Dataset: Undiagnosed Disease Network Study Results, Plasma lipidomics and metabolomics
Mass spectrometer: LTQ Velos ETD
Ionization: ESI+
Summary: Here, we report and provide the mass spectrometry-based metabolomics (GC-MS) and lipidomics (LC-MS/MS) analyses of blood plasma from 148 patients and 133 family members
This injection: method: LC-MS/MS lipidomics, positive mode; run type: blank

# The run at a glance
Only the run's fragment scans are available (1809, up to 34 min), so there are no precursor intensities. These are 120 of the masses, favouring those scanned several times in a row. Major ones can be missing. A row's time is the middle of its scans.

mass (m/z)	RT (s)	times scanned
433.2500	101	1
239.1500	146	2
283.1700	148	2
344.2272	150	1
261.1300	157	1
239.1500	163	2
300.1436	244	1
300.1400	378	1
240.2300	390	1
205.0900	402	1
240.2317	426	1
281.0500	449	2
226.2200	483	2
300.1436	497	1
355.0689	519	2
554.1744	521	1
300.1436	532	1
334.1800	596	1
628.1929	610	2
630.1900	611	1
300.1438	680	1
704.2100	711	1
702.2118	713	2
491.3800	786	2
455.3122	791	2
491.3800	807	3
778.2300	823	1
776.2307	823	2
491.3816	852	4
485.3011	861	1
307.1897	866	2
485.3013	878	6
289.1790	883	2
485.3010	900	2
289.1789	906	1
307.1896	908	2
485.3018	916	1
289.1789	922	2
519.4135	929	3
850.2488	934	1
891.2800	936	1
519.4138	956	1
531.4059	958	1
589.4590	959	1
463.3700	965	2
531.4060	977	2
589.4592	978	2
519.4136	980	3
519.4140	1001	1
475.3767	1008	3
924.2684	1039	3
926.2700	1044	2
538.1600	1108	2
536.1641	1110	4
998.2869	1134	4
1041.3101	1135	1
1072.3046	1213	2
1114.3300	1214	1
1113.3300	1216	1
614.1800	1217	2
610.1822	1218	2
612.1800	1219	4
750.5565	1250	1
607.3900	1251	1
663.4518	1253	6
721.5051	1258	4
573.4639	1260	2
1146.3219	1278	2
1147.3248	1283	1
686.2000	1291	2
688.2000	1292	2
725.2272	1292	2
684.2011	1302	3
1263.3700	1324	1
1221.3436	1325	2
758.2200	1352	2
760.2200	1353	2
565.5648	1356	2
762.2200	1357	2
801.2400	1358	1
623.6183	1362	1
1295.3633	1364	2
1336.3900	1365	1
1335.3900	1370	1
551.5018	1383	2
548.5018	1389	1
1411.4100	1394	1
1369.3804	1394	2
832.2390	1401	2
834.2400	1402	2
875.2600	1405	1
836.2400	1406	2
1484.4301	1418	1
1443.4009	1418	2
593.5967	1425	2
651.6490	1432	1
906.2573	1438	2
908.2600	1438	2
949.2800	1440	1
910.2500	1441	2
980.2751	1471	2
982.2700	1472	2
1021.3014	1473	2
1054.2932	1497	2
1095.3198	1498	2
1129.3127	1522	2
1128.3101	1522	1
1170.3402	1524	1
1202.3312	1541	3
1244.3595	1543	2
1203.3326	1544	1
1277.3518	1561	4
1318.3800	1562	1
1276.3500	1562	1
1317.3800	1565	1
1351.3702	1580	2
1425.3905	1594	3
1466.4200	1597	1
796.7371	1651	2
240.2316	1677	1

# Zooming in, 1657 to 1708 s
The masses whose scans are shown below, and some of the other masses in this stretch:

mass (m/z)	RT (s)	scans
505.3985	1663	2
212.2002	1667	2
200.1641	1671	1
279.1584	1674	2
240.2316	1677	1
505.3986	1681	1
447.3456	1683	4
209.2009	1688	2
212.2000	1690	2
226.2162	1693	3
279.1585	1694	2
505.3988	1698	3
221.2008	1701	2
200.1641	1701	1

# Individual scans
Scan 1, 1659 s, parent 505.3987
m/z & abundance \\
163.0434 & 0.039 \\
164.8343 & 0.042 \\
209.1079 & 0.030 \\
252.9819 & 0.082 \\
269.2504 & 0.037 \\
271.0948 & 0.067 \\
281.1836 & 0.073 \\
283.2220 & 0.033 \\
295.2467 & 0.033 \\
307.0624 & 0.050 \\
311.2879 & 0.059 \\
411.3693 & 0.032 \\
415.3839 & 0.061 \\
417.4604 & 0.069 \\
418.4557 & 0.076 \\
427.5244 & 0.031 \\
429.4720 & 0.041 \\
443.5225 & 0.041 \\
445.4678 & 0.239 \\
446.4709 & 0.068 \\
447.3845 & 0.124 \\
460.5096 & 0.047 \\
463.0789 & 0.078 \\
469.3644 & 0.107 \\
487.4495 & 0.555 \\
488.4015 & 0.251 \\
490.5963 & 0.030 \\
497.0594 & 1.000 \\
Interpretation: Ion formula probably C30H53N2O4+. A better scan would help confirm this. Much of the strong signal is not assigned to this ion.

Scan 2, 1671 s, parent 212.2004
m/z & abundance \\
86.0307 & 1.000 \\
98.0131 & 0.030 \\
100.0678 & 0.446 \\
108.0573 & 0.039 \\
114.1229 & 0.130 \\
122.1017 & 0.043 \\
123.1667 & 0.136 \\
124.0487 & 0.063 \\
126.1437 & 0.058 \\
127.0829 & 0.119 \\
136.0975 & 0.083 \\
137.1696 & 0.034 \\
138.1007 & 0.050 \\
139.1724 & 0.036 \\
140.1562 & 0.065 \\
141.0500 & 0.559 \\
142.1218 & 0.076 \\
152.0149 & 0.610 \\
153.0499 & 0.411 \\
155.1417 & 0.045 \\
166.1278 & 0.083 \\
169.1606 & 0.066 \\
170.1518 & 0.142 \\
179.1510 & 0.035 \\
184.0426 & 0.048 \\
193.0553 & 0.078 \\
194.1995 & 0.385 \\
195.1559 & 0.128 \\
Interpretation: Ion formula probably C13H26NO+. Much of the strong signal is not assigned to this ion.

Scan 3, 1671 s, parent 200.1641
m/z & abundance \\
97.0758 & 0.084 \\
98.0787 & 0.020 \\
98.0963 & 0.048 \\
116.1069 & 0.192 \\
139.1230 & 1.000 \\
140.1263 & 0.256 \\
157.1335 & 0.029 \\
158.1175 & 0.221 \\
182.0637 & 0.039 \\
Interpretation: Ion formula probably C11H22NO2+. The call may need more than this one scan.

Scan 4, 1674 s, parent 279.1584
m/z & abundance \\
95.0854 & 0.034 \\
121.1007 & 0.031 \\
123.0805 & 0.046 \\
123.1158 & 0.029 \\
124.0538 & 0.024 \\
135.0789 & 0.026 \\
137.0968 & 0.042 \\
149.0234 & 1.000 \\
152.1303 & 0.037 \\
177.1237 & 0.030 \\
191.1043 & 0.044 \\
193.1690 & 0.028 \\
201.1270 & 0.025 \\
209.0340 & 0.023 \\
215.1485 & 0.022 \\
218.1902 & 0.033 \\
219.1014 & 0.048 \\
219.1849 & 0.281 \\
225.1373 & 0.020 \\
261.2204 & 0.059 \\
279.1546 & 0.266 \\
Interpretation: Ion C16H23O4+, likely [M+H]+ of C16H22O4; structure open. Class: Benzene and substituted derivatives.
Peak formulas, by exact mass: m/z 123.0805 C8H11O+; m/z 137.0968 C9H13O+; m/z 149.0234 C8H5O3+; m/z 219.1014 C13H15O3+ (loss of C3H8O)

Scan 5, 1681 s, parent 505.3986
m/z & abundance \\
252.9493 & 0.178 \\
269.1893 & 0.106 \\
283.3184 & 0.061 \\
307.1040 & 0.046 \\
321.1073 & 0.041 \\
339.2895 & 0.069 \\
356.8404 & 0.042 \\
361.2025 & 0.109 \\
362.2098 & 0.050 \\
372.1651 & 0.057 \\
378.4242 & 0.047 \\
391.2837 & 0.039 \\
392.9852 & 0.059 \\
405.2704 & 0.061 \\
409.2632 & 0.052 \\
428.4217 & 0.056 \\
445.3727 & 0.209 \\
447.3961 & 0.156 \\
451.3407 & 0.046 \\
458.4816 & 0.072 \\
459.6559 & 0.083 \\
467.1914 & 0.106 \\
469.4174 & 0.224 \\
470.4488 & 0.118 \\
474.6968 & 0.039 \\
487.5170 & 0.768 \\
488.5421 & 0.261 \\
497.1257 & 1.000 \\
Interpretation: Ion formula probably C30H53N2O4+. A better scan would help confirm this. Much of the strong signal is not assigned to this ion.

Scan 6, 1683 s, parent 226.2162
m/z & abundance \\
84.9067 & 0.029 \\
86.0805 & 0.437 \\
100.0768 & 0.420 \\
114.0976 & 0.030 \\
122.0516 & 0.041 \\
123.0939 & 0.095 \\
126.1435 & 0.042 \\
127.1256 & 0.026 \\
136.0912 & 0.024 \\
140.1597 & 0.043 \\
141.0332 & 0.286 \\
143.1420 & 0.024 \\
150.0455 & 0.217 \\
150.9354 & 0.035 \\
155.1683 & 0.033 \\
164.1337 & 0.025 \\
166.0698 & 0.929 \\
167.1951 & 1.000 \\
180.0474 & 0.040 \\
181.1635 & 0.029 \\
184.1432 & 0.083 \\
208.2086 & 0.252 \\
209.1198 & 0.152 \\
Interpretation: Ion formula probably C14H28NO+. Much of the strong signal is not assigned to this ion.

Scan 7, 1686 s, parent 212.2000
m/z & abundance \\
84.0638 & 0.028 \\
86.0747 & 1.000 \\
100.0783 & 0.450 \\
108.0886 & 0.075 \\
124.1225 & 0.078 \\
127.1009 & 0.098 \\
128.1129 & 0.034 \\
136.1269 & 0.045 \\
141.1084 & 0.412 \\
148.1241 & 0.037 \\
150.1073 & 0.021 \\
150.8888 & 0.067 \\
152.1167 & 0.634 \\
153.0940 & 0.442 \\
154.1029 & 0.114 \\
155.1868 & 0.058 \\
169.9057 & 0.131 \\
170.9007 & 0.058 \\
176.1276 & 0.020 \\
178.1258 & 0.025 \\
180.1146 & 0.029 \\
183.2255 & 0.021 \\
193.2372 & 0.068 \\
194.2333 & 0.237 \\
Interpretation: Ion formula probably C13H26NO+. Much of the strong signal is not assigned to this ion.

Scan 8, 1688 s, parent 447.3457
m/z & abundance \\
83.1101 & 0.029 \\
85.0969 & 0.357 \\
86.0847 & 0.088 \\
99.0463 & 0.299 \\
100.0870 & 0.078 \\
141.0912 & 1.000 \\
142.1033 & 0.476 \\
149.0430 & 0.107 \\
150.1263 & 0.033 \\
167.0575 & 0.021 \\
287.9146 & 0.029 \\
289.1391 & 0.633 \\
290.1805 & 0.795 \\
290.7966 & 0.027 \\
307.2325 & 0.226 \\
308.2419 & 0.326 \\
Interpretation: Ion formula probably C28H47O4+. Much of the strong signal is not assigned to this ion.

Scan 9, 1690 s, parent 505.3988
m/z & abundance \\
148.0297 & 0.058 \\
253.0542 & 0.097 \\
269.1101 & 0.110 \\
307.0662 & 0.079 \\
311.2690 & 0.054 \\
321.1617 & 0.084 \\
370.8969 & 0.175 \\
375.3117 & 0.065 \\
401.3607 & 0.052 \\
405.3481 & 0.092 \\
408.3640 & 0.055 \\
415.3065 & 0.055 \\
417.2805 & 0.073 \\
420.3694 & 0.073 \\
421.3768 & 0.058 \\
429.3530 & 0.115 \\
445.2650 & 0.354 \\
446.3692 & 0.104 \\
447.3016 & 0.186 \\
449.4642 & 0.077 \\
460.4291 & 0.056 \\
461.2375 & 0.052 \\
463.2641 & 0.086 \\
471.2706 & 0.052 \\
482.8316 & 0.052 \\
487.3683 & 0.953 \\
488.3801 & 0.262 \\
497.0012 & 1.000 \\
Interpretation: Ion formula probably C30H53N2O4+. A better scan would help confirm this. Much of the strong signal is not assigned to this ion.

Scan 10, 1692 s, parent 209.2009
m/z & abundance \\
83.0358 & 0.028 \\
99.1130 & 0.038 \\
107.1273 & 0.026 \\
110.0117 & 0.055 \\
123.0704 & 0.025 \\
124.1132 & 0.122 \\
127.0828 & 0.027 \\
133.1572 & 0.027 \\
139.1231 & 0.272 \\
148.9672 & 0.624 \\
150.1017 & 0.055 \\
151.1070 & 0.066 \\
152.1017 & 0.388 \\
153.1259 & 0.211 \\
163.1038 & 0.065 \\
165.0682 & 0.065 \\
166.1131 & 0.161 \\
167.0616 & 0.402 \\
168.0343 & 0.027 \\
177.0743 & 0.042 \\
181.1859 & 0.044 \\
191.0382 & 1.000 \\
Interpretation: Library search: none. No confident formula. By mass alone: 139.1231 C8H15N2+, 124.1132 C8H14N+.

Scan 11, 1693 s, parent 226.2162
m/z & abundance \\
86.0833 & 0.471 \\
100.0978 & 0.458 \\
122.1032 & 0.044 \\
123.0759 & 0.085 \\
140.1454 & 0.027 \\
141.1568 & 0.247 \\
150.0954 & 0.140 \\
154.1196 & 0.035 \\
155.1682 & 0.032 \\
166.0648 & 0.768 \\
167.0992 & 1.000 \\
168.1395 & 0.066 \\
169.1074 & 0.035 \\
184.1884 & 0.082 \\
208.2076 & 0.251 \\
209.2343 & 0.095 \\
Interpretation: Ion formula probably C14H28NO+. Much of the strong signal is not assigned to this ion.

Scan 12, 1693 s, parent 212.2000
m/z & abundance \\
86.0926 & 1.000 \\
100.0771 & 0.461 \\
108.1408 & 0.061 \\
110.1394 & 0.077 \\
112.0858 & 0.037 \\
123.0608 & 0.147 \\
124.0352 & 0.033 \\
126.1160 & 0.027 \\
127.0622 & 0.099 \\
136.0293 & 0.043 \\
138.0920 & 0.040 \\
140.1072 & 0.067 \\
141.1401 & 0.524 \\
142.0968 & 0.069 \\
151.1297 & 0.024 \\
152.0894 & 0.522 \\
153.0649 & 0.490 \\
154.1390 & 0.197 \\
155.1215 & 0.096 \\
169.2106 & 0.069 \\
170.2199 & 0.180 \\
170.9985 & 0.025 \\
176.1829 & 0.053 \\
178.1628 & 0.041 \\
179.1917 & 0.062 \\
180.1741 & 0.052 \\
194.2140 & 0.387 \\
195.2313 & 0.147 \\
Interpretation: Ion formula probably C13H26NO+. Much of the strong signal is not assigned to this ion.

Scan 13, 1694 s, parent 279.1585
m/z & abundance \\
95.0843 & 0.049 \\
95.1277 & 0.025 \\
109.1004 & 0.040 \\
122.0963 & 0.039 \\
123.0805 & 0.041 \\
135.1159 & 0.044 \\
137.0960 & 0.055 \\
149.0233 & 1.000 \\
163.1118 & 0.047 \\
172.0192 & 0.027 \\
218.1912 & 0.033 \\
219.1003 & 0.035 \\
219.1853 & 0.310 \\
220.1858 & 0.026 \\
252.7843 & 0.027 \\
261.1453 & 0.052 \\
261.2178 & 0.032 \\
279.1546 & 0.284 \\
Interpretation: Ion C16H23O4+, likely [M+H]+ of C16H22O4; structure open. Class: Benzene and substituted derivatives.
Structure candidates for C16H22O4 [M+H]+, most likely first: Dibutyl phthalate, CCCCOC(=O)c1ccccc1C(=O)OCCCC 0.11; Octyl hydrogen phthalate, CCCCCCCCOC(=O)c1ccccc1C(=O)O 0.03; something else 0.86
Peak formulas, by exact mass: m/z 95.0843 C7H11+; m/z 109.1004 C8H13+; m/z 123.0805 C8H11O+; m/z 135.1159 C10H15+; m/z 137.0960 C9H13O+; m/z 149.0233 C8H5O3+; m/z 163.1118 C11H15O+

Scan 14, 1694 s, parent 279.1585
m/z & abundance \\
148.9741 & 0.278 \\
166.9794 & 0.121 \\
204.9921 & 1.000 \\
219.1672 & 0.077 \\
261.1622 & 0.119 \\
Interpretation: Ion formula C16H23O4+; adduct and structure open. A better scan would help confirm this. Much of the strong signal is not assigned to this ion.

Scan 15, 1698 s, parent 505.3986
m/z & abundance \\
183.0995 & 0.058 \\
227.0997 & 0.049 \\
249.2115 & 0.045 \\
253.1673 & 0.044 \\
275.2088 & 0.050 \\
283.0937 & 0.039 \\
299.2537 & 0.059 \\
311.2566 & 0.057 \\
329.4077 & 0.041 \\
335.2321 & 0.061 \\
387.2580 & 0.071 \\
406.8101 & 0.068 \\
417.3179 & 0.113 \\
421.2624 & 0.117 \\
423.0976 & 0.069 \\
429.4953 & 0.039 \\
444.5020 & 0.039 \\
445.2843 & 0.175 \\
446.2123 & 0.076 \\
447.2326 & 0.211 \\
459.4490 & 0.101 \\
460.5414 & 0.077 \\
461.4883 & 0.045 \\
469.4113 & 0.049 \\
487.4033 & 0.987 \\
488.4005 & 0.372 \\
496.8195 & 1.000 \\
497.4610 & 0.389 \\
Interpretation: Ion formula probably C30H53N2O4+. A better scan would help confirm this. Much of the strong signal is not assigned to this ion.

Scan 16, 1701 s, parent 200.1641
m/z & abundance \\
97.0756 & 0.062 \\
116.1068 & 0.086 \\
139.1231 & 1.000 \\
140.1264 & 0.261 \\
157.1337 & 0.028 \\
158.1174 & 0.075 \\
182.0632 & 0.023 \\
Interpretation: Ion formula probably C11H22NO2+. The call may need more than this one scan.

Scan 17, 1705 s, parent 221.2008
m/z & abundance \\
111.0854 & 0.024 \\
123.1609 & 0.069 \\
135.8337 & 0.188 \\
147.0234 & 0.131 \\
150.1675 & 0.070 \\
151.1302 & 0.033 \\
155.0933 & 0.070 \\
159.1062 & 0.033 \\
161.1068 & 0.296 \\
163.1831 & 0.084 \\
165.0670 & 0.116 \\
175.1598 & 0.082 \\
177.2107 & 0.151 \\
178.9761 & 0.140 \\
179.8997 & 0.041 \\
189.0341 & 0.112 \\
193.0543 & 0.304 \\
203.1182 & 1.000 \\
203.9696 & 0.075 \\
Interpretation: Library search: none. No confident formula. Neutral losses: CO2 to 177.2107.

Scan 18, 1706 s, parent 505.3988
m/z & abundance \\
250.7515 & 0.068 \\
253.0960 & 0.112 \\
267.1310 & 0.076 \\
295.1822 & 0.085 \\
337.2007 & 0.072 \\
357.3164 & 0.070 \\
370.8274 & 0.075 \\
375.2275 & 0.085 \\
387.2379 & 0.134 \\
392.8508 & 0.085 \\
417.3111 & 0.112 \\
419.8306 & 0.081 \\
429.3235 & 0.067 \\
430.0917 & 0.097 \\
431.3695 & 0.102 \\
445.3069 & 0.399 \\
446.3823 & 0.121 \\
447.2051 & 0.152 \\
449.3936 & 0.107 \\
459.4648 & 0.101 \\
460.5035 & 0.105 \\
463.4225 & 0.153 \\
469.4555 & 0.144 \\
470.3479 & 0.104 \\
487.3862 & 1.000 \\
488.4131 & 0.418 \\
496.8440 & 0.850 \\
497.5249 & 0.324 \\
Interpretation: Ion formula probably C30H53N2O4+. Much of the strong signal is not assigned to this ion.

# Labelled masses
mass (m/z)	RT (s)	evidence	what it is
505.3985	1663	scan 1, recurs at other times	tentatively C30H53N2O4+ (the spectrum may be mixed) (perhaps background, or a peak's tail)
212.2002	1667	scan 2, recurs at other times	tentatively C13H26NO+ (the spectrum may be mixed) (perhaps background, or a peak's tail)
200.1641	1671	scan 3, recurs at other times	tentatively C11H22NO2+ (perhaps background, or a peak's tail)
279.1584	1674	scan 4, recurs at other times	probably C16H22O4 [M+H]+ (perhaps background, or a peak's tail)
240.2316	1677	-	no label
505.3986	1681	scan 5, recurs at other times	tentatively C30H53N2O4+ (the spectrum may be mixed) (perhaps background, or a peak's tail)
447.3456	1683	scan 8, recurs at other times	tentatively C28H47O4+ (the spectrum may be mixed) (perhaps background, or a peak's tail)
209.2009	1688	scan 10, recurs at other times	no label (perhaps background, or a peak's tail)
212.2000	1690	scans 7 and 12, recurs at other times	tentatively C13H26NO+ (the spectrum may be mixed) (perhaps background, or a peak's tail)
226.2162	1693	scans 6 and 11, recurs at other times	tentatively C14H28NO+ (the spectrum may be mixed) (perhaps background, or a peak's tail)
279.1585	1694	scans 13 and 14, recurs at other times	probably C16H22O4 [M+H]+ (perhaps background, or a peak's tail)
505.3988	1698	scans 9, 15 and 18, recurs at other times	tentatively C30H53N2O4+ (the spectrum may be mixed) (perhaps background, or a peak's tail)
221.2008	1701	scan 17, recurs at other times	no label (perhaps background, or a peak's tail)
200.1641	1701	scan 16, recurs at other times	tentatively C11H22NO2+ (perhaps background, or a peak's tail)